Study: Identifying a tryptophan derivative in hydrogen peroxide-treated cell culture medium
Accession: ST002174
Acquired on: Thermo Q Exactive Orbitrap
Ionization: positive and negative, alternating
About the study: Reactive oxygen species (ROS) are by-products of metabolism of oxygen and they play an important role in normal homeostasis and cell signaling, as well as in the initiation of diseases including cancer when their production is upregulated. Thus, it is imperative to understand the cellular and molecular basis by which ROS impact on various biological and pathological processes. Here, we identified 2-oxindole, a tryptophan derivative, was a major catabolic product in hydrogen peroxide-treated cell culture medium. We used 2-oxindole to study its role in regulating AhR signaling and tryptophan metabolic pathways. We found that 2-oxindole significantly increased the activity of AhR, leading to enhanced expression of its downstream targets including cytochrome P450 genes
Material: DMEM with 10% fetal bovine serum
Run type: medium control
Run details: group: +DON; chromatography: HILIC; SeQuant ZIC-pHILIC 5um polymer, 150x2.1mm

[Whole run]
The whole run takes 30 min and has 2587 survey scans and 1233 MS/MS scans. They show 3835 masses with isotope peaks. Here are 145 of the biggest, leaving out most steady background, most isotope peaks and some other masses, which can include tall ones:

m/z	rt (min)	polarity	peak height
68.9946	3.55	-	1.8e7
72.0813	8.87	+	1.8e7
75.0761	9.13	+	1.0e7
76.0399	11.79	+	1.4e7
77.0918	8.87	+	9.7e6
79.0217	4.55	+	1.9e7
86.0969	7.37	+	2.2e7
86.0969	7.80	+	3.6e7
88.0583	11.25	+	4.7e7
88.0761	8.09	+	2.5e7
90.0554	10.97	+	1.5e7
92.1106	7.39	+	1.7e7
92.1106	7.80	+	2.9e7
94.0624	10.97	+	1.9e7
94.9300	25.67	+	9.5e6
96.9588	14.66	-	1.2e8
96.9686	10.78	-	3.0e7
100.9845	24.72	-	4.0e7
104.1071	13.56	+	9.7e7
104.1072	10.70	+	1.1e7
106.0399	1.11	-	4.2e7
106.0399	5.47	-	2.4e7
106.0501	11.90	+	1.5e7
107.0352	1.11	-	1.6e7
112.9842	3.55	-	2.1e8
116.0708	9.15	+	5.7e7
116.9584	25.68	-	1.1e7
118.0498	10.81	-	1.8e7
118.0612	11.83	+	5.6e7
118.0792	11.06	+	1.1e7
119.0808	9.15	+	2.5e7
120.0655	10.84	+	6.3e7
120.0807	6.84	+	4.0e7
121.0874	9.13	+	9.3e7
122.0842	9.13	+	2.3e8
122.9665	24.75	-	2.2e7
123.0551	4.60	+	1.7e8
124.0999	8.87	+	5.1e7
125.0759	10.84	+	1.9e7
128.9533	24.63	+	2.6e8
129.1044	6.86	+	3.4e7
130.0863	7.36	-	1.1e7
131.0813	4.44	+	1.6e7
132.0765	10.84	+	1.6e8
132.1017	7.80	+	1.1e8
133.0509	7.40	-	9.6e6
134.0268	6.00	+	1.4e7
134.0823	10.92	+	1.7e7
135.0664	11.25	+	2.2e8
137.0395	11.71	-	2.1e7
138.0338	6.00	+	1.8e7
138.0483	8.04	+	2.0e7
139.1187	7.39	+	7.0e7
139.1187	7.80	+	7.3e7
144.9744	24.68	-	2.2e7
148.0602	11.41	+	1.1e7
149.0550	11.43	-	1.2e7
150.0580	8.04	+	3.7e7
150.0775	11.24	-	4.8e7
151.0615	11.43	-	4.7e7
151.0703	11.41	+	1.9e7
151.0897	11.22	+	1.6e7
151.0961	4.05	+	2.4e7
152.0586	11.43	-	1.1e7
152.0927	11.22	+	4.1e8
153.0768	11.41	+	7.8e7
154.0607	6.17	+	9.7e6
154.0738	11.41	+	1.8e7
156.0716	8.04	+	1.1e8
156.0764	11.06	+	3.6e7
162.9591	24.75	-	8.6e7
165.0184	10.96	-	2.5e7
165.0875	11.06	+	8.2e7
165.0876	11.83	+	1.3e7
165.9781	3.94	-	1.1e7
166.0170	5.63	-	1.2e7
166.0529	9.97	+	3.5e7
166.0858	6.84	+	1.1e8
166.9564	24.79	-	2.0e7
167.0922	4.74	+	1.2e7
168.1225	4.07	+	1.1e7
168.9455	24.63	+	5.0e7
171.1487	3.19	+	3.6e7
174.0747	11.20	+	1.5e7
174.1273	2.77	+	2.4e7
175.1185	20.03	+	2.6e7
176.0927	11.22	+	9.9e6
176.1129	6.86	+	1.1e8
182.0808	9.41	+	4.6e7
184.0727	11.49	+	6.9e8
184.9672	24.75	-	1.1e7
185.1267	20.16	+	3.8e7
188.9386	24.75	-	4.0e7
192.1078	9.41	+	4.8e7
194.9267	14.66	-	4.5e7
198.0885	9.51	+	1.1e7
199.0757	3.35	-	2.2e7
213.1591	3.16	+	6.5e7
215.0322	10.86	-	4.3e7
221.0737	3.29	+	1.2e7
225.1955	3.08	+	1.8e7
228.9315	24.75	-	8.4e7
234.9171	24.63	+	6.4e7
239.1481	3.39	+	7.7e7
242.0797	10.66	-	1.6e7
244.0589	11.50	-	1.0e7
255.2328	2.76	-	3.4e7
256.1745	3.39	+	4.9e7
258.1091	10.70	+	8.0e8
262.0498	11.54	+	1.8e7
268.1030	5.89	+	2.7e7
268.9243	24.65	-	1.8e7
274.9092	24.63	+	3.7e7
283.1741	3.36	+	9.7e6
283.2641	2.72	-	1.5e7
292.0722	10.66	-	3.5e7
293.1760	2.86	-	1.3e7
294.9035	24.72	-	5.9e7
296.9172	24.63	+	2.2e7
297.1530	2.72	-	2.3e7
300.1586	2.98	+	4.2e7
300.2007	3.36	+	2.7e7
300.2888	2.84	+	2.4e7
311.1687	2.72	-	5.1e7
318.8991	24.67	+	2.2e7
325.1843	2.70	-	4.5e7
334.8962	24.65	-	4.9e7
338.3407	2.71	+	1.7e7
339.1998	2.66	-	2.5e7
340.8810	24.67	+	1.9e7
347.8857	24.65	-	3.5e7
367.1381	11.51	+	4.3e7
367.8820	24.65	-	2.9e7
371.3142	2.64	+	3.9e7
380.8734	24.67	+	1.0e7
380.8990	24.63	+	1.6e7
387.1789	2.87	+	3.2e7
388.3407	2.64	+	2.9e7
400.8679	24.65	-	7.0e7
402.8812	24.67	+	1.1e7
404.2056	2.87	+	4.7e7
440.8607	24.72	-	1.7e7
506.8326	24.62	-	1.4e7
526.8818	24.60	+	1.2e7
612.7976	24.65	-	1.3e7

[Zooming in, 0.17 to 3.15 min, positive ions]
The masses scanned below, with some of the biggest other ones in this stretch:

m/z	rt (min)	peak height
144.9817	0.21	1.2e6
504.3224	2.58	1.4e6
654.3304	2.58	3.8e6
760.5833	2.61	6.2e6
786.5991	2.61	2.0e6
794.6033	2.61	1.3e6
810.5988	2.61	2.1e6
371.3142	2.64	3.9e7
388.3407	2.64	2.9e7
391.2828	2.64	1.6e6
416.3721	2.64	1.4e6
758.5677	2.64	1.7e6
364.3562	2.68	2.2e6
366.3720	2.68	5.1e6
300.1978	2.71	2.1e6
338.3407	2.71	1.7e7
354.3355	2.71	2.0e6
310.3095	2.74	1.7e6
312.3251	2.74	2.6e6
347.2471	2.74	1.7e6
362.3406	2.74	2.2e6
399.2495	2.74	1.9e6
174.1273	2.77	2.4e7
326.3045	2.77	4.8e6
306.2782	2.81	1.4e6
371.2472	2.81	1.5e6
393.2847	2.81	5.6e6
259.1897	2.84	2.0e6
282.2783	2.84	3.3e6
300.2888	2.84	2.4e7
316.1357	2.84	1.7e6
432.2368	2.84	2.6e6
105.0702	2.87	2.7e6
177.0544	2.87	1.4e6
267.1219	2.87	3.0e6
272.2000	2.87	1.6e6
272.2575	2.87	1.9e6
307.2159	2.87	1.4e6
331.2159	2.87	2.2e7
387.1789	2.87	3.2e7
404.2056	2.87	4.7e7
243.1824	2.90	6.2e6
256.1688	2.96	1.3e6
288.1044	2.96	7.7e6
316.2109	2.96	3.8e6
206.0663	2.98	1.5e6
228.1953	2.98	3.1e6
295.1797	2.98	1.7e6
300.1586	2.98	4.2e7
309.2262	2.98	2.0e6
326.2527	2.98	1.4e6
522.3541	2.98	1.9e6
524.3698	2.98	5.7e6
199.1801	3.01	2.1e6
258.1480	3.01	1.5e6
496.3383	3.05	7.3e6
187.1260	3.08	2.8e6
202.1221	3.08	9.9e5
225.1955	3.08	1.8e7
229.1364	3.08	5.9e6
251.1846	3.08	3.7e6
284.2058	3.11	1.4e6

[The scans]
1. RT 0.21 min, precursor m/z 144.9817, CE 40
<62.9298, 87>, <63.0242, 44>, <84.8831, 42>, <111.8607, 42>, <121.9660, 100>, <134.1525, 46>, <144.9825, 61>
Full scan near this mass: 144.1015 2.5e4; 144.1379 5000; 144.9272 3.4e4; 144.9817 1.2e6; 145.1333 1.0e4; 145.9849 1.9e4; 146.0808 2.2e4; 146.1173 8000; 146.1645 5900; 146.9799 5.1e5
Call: Reads as inorganic or metal-containing ion.

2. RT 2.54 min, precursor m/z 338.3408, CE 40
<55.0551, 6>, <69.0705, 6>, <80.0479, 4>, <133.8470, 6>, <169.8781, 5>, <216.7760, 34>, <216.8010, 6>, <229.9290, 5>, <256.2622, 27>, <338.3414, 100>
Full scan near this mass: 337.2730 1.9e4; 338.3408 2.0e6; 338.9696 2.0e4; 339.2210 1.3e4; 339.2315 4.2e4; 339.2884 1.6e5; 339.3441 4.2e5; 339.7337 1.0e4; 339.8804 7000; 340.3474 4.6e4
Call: Ion formula C22H44NO+; adduct and structure open. This scan alone may not settle the call.

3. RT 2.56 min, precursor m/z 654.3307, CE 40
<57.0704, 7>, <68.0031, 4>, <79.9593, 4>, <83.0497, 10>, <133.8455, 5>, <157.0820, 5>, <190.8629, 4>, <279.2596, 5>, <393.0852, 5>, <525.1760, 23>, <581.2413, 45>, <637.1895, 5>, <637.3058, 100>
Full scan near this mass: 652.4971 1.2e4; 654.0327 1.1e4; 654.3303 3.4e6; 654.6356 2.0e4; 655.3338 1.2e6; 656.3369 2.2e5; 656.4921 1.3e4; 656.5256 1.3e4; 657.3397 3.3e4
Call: [M+NH4]+ of C33H50O8P2; best candidate, uncertain: CC(C)(C)c1ccc(OP2(=O)OCC3(CO2)COP(=O)(Oc2ccc(C(C)(C)C)cc2C(C)(C)C)OC3)c(C(C)(C)C)c1. This scan alone may not settle the call.
Ranked candidates for C33H50O8P2 [M+NH4]+:
CC(C)(C)c1ccc(OP2(=O)OCC3(CO2)COP(=O)(Oc2ccc(C(C)(C)C)cc2C(C)(C)C)OC3)c(C(C)(C)C)c1: 58%
none of these: 42%

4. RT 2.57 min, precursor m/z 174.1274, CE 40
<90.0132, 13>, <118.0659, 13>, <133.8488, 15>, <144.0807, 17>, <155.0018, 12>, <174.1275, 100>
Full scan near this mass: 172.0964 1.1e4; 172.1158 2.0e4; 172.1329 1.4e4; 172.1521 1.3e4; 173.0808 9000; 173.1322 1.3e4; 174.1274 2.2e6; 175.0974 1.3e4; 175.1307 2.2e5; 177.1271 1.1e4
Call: C12H16N+; most likely C12H15N as [M+H]+. No structure assigned.

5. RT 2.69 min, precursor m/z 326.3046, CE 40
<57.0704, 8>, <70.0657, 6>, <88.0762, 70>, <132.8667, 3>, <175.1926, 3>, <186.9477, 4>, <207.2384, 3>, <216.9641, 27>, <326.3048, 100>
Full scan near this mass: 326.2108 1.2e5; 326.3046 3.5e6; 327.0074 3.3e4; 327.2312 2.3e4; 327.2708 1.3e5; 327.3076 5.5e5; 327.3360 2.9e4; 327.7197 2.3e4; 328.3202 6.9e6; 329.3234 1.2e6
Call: Peaks explained: 88.0762 C4H10NO+, 70.0657 C4H8N+, 57.0704 C4H9+. Ion formula C20H40NO2+; adduct and structure open.
Ranked candidates for C20H39NO2 [M+H]+:
1-morpholin-4-ylhexadecan-1-one, CCCCCCCCCCCCCCCC(=O)N1CCOCC1: 14%
none of these: 86%

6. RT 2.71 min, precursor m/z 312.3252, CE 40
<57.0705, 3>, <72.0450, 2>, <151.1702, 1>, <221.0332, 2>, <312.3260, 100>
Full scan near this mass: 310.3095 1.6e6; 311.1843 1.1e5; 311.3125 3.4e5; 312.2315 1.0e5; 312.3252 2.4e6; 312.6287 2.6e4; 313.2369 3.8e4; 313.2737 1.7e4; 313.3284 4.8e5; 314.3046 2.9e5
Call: Ion formula C20H42NO+; adduct and structure open.
Ranked candidates for C20H41NO [M+H]+:
Icosanamide, CCCCCCCCCCCCCCCCCCCC(N)=O: 4%
N,N-diethylhexadecanamide, CCCCCCCCCCCCCCCC(=O)N(CC)CC: 3%
N-octadecylacetamide, CCCCCCCCCCCCCCCCCCNC(C)=O: 3%
none of these: 90%

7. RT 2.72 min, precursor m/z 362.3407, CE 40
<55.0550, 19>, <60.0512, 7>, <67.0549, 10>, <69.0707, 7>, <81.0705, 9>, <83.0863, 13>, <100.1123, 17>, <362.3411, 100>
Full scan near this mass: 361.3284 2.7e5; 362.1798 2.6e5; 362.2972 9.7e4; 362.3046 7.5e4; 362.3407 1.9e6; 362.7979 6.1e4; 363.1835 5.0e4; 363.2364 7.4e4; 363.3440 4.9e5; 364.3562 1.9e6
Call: Ion formula C24H44NO+; adduct and structure open.

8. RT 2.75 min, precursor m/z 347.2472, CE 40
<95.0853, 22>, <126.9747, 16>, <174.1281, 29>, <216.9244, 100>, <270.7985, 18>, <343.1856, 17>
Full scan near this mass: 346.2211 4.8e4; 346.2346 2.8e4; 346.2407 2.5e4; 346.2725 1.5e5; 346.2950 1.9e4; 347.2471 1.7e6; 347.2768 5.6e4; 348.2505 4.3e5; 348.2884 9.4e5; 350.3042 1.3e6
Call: Comes out with scan 4, and the two masses fit one molecule, C12H15N, as [M+H]+ there and [2M+H]+ here. So this ion is probably C24H31N2+.

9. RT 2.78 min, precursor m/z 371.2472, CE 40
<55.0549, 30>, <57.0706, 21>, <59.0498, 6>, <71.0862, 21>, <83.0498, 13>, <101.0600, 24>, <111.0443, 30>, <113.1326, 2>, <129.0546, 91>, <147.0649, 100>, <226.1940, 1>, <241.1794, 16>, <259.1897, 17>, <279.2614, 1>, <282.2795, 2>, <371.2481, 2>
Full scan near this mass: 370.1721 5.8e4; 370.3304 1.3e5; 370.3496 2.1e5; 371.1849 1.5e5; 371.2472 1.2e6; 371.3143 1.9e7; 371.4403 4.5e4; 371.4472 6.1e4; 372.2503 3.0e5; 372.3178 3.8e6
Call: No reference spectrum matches. No formula scored well. The spectrum may be mixed.

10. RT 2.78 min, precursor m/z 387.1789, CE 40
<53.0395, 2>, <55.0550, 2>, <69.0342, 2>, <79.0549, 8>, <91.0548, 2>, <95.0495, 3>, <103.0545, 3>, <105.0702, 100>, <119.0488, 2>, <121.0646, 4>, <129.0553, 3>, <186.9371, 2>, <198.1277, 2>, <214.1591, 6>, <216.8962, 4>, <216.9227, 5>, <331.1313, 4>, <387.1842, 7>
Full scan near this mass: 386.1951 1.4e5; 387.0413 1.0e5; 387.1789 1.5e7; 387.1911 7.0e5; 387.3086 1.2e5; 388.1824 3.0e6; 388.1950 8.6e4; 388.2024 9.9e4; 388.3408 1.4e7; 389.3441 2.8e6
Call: C22H27O6+; most likely C22H26O6 as [M+H]+. No structure assigned.
Ranked candidates for C22H26O6 [M+H]+:
Cc1ccc(C2OC3COC(c4ccc(C)cc4)OC3C(C(O)CO)O2)cc1: 51%
Cc1ccc(C2OCC(C3OC(c4ccc(C)cc4)OC3C(O)CO)O2)cc1: 5%
Cc1ccc(C2OCC(C(O)C(O)C3COC(c4ccc(C)cc4)O3)O2)cc1: 4%
none of these: 40%

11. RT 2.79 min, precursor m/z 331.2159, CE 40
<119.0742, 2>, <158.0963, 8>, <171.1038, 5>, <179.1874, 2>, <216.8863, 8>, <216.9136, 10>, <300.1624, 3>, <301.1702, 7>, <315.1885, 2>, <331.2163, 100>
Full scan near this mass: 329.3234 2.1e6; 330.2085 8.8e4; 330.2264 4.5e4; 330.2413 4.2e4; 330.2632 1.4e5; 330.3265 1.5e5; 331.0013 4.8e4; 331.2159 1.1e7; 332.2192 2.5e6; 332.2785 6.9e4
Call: Tentative composition C23H27N2+.

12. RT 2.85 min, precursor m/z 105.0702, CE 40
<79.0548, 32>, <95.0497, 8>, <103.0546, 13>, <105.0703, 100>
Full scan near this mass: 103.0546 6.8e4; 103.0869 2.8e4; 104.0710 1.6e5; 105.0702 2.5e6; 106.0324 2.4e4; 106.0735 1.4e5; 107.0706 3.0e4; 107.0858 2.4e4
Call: Elutes with scan 10, which has this ion among its fragments, so it may be a piece broken off in the ion source. Without that clue: Ion formula C8H9+; adduct and structure open.

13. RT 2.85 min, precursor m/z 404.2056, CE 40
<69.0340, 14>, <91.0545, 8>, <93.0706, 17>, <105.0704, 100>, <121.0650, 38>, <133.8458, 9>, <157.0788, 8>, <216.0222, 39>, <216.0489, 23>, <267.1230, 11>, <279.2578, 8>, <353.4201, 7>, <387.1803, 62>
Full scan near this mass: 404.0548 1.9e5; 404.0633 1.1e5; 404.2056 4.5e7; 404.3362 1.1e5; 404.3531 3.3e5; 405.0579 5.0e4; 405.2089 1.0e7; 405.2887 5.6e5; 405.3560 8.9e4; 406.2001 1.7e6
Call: Elutes with scan 10, and the two masses fit one molecule, C22H26O6, as [M+H]+ there and [M+NH4]+ here. So this ion is probably C22H30NO6+.
Ranked candidates for C22H26O6 [M+NH4]+:
Cc1ccc(C2OC3COC(c4ccc(C)cc4)OC3C(C(O)CO)O2)cc1: 47%
Cc1cccc(C2OC3COC(c4cccc(C)c4)OC3C(C(O)CO)O2)c1: 6%
Cc1ccccc1C1OC2COC(c3ccccc3C)OC2C(C(O)CO)O1: 5%
Cc1ccc(C2OCC(C3OC(c4ccc(C)cc4)OC3C(O)CO)O2)cc1: 4%
none of these: 38%

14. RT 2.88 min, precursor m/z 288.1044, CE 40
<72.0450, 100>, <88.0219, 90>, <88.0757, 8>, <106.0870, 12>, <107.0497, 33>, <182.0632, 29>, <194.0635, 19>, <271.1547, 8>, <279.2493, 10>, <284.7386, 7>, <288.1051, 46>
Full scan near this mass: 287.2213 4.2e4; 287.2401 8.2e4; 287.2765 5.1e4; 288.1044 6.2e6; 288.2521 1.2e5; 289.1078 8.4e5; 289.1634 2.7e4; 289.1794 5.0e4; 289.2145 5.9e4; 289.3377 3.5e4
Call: Assigned ions: 88.0219 C3H6NS+, 72.0450 C3H6NO+. C16H18NO2S+; most likely C16H17NO2S as [M+H]+. No structure assigned. Class: Benzene and substituted derivatives.
Ranked candidates for C16H17NO2S [M+H]+:
CN(C)C(=S)Oc1ccc(Cc2ccccc2O)cc1 (in silico): 20%
none of these: 80%

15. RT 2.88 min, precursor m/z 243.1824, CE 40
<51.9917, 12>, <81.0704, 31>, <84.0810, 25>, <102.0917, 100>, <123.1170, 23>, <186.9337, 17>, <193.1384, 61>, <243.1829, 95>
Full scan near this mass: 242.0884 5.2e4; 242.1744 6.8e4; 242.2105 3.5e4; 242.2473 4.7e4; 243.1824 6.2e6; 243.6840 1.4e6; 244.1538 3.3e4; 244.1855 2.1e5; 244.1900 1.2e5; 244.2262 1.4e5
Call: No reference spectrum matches. No formula scored well.

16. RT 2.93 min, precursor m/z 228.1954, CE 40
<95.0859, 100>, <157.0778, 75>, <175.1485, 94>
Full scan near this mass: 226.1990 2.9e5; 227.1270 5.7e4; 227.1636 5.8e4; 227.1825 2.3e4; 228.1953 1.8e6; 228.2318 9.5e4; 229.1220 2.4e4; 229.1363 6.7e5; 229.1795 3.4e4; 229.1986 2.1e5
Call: Ion formula C13H26NO2+; adduct and structure open.

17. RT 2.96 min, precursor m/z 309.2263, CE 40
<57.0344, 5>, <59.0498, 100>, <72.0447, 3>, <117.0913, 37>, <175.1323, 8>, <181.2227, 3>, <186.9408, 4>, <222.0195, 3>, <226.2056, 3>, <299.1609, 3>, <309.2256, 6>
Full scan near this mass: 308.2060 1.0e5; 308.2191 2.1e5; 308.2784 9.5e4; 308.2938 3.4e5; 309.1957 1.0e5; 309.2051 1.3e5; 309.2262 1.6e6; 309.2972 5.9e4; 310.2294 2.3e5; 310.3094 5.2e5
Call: C15H33O6+; most likely C15H32O6 as [M+H]+. No structure assigned. Class: Organooxygen compounds.
Ranked candidates for C15H32O6 [M+H]+:
PPG (5), CC(O)COC(C)COC(C)COC(C)COC(C)CO: 28%
CC(O)COCC(C)OC(C)COCC(C)OC(C)CO: 8%
CC(O)COC(C)COCC(C)OCC(C)OCC(C)O: 4%
OCCCOCCCOCCCOCCCOCCCO: 3%
none of these: 57%

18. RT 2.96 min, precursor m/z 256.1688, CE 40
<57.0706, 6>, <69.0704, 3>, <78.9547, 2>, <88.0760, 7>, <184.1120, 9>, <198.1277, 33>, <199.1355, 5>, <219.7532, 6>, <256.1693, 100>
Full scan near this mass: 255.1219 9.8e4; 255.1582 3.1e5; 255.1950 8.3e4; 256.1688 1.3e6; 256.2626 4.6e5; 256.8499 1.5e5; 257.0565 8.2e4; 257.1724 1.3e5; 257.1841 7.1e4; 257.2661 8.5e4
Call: Assigned ions: 198.1277 C14H16N+, 184.1120 C13H14N+. Ion formula C17H22NO+; adduct and structure open.

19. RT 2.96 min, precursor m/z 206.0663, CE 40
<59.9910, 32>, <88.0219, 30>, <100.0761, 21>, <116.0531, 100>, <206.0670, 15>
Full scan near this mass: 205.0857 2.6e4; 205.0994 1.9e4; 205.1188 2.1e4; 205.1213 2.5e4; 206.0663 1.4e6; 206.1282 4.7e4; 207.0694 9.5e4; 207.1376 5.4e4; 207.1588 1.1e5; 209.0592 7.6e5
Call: Fragment formulas: 116.0531 C5H10NS+, 100.0761 C5H10NO+, 88.0219 C3H6NS+, 59.9910 CH2NS+. C8H16NOS2+; most likely C8H15NOS2 as [M+H]+. No structure assigned.
Ranked candidates for C8H15NOS2 [M+H]+:
oxiran-2-ylmethyl N,N-diethylcarbamodithioate, CCN(CC)C(=S)SCC1CO1: 17%
2-oxopropyl N,N-diethylcarbamodithioate, CCN(CC)C(=S)SCC(C)=O: 9%
none of these: 74%

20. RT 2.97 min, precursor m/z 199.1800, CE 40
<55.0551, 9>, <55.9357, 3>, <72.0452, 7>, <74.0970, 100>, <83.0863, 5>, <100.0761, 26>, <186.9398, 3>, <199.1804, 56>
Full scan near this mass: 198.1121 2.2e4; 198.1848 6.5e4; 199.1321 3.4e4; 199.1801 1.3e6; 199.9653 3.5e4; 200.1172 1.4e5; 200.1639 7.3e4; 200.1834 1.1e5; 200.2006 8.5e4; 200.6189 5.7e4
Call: C11H23N2O+; most likely C11H22N2O as [M+H]+. No structure assigned. Class: Organic carbonic acids and derivatives.
Ranked candidates for C11H22N2O [M+H]+:
3-cyclohexyl-1,1-diethylurea, CCN(CC)C(=O)NC1CCCCC1: 20%
none of these: 80%

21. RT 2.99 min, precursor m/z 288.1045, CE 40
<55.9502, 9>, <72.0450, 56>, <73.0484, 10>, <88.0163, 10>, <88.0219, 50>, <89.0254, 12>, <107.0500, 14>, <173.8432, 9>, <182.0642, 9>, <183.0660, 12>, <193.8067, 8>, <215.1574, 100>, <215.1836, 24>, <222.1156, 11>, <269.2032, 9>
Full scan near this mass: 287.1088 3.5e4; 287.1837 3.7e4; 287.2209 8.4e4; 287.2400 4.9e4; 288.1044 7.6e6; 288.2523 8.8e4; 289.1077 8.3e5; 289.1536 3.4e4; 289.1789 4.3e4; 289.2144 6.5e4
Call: Tentative composition C16H18NO2S+. This scan alone may not settle the call. Much of the strong signal is not assigned to this ion.

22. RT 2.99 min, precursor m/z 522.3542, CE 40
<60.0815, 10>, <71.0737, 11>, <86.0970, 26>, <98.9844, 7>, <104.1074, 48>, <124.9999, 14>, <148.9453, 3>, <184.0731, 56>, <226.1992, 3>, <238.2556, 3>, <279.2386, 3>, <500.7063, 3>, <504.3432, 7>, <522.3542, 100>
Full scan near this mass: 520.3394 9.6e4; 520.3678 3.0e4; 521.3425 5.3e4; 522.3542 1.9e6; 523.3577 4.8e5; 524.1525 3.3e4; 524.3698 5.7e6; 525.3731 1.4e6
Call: Level 3: LPC 18:1 | C26H52NO7P | [M+H]+.

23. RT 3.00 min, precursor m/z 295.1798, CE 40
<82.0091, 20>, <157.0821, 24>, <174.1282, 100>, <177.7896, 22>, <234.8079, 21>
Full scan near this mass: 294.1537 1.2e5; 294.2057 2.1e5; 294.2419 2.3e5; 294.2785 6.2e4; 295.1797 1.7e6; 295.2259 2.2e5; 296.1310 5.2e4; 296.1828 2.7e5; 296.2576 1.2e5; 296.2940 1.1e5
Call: Tentative composition C19H23N2O+.
Ranked candidates for C19H22N2O [M+H]+:
N-(1-benzylpiperidin-4-yl)benzamide, O=C(NC1CCN(Cc2ccccc2)CC1)c1ccccc1: 12%
none of these: 88%

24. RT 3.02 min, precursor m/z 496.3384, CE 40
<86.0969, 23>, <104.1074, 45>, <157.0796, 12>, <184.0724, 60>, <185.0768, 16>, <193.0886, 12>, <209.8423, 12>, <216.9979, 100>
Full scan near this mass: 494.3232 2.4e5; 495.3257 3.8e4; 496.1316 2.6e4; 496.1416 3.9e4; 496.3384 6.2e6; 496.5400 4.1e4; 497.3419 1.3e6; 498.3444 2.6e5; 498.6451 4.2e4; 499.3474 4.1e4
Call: Ion formula C24H51NO7P+; adduct and structure open.

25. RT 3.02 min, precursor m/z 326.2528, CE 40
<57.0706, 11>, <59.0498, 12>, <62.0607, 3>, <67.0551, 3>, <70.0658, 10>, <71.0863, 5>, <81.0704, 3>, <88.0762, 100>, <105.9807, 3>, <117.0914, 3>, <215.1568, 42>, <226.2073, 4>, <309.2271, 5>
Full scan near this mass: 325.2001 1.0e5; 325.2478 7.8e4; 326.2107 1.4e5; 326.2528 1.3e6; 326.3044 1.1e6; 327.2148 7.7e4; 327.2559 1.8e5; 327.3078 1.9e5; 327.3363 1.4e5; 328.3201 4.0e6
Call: Appears at about the same time as scan 17, and together they fit one molecule, C15H32O6, as [M+H]+ there and [M+NH4]+ here. The ion is then C15H36NO6+.

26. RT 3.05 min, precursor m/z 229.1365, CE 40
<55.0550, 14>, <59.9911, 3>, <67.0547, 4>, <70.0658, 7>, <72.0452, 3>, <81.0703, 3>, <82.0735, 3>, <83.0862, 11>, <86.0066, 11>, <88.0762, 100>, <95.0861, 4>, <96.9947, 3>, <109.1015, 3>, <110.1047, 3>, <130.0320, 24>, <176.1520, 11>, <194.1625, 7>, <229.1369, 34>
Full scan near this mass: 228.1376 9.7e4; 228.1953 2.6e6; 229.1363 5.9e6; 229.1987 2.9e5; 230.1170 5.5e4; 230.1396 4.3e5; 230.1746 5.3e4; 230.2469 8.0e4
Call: Ion formula C11H21N2OS+; adduct and structure open. Class: Oxazinanes.

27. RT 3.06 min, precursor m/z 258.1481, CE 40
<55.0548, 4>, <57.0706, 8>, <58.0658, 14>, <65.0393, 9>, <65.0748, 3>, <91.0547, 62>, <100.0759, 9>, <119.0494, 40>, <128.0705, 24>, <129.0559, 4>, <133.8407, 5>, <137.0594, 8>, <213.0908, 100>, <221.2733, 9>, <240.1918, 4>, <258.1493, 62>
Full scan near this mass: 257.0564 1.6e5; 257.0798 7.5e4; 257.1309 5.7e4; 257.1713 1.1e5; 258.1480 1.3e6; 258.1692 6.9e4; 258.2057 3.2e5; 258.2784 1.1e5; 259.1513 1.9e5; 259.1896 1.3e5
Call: Ion formula C16H20NO2+; adduct and structure open.
Ranked candidates for C16H19NO2 [M+H]+:
Medifoxamine, CN(C)CC(Oc1ccccc1)Oc1ccccc1: 23%
4-[2-(dimethylamino)-1-(4-hydroxyphenyl)ethyl]phenol, CN(C)CC(c1ccc(O)cc1)c1ccc(O)cc1: 8%
none of these: 69%

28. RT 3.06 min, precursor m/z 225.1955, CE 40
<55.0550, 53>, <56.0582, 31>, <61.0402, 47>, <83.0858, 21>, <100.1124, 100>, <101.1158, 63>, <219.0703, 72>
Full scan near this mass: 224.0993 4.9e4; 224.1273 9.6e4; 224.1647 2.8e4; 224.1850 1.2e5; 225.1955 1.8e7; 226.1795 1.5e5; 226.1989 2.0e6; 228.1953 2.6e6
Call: Assigned product ions: 100.1124 C6H14N+, 83.0858 C6H11+, 55.0550 C4H7+. [M+H]+ of C13H24N2O; best candidate, uncertain: Dicyclohexylurea, O=C(NC1CCCCC1)NC1CCCCC1. Class: Organic carbonic acids and derivatives.
Ranked candidates for C13H24N2O [M+H]+:
Dicyclohexylurea, O=C(NC1CCCCC1)NC1CCCCC1: 62%
1-cyclohexyl-3-(3-cyclopropylpropyl)urea, O=C(NCCCC1CC1)NC1CCCCC1: 4%
none of these: 34%

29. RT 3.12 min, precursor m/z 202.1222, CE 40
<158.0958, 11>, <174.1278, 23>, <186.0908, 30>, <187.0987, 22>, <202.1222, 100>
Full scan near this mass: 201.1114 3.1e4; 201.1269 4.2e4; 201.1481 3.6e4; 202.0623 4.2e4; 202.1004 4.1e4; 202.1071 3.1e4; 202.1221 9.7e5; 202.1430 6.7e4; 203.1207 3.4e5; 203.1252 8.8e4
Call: Tentative composition C13H16NO+. The call may need more than this one scan.

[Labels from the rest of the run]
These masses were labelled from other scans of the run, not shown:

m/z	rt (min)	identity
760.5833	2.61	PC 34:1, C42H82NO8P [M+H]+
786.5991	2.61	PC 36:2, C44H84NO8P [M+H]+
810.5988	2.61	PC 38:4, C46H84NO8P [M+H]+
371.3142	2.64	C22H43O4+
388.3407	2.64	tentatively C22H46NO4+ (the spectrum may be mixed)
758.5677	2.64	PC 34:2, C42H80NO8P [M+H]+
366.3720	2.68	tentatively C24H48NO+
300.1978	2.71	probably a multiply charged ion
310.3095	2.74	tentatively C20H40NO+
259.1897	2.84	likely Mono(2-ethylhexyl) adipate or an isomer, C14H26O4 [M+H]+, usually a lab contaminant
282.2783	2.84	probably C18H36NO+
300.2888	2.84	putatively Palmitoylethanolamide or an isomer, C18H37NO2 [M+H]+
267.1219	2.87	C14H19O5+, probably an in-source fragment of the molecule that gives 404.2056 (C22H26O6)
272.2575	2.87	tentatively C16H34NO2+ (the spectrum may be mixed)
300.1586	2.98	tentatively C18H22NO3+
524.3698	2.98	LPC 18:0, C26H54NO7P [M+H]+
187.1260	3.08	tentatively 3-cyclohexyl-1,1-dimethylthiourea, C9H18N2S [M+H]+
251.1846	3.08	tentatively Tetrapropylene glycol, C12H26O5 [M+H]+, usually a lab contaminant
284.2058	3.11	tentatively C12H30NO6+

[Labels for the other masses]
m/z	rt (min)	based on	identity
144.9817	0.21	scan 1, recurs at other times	probably an inorganic or metal-containing ion (perhaps background, or a peak's tail)
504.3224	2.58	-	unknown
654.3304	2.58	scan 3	tentatively CC(C)(C)c1ccc(OP2(=O)OCC3(CO2)COP(=O)(Oc2ccc(C(C)(C)C)cc2C(C)(C)C)OC3)c(C(C)(C)C)c1, C33H50O8P2 [M+NH4]+, usually a lab contaminant
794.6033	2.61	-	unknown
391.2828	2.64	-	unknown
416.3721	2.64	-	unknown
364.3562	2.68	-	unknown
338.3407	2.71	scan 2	probably C22H44NO+
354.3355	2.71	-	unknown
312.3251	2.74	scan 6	C20H42NO+
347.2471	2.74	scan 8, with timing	probably [2M+H]+ of the molecule that gives 174.1273 (C12H15N)
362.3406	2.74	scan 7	C24H44NO+
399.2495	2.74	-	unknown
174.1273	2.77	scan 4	probably C12H15N [M+H]+
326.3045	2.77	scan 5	C20H40NO2+
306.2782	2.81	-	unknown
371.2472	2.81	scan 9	unknown
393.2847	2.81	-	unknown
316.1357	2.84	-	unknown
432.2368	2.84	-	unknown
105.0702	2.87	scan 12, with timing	C8H9+, probably an in-source fragment of the molecule that gives 404.2056 (C22H26O6)
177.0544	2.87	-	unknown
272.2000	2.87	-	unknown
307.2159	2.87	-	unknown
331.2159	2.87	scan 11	tentatively C23H27N2+
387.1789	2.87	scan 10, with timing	probably [M+H]+ of the molecule that gives 404.2056 (C22H26O6)
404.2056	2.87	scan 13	probably C22H26O6 [M+NH4]+
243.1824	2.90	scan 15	unknown
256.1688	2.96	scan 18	C17H22NO+
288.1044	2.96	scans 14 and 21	probably C16H17NO2S [M+H]+
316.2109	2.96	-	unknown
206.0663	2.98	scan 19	probably C8H15NOS2 [M+H]+
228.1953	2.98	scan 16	C13H26NO2+
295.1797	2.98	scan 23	tentatively C19H23N2O+
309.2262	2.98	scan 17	probably C15H32O6 [M+H]+
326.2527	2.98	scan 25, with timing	probably [M+NH4]+ of the molecule that gives 309.2262 (C15H32O6)
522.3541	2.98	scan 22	LPC 18:1, C26H52NO7P [M+H]+
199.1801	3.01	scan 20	probably C11H22N2O [M+H]+
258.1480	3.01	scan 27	C16H20NO2+
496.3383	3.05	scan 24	probably C24H51NO7P+
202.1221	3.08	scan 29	tentatively C13H16NO+
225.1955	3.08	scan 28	tentatively Dicyclohexylurea, C13H24N2O [M+H]+, usually a lab contaminant
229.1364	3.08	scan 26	C11H21N2OS+

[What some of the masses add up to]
- At 2.77 min, 2 masses probably come from one molecule, C12H15N: 174.1273 [M+H]+ and 347.2471 [2M+H]+.
- At 2.87 min, 4 masses probably come from one molecule, C22H26O6: 404.2056 [M+NH4]+, 387.1789 [M+H]+, 105.0702 fragment and 267.1219 fragment.
- At 2.98 min, 2 masses probably come from one molecule, C15H32O6: 309.2262 [M+H]+ and 326.2527 [M+NH4]+.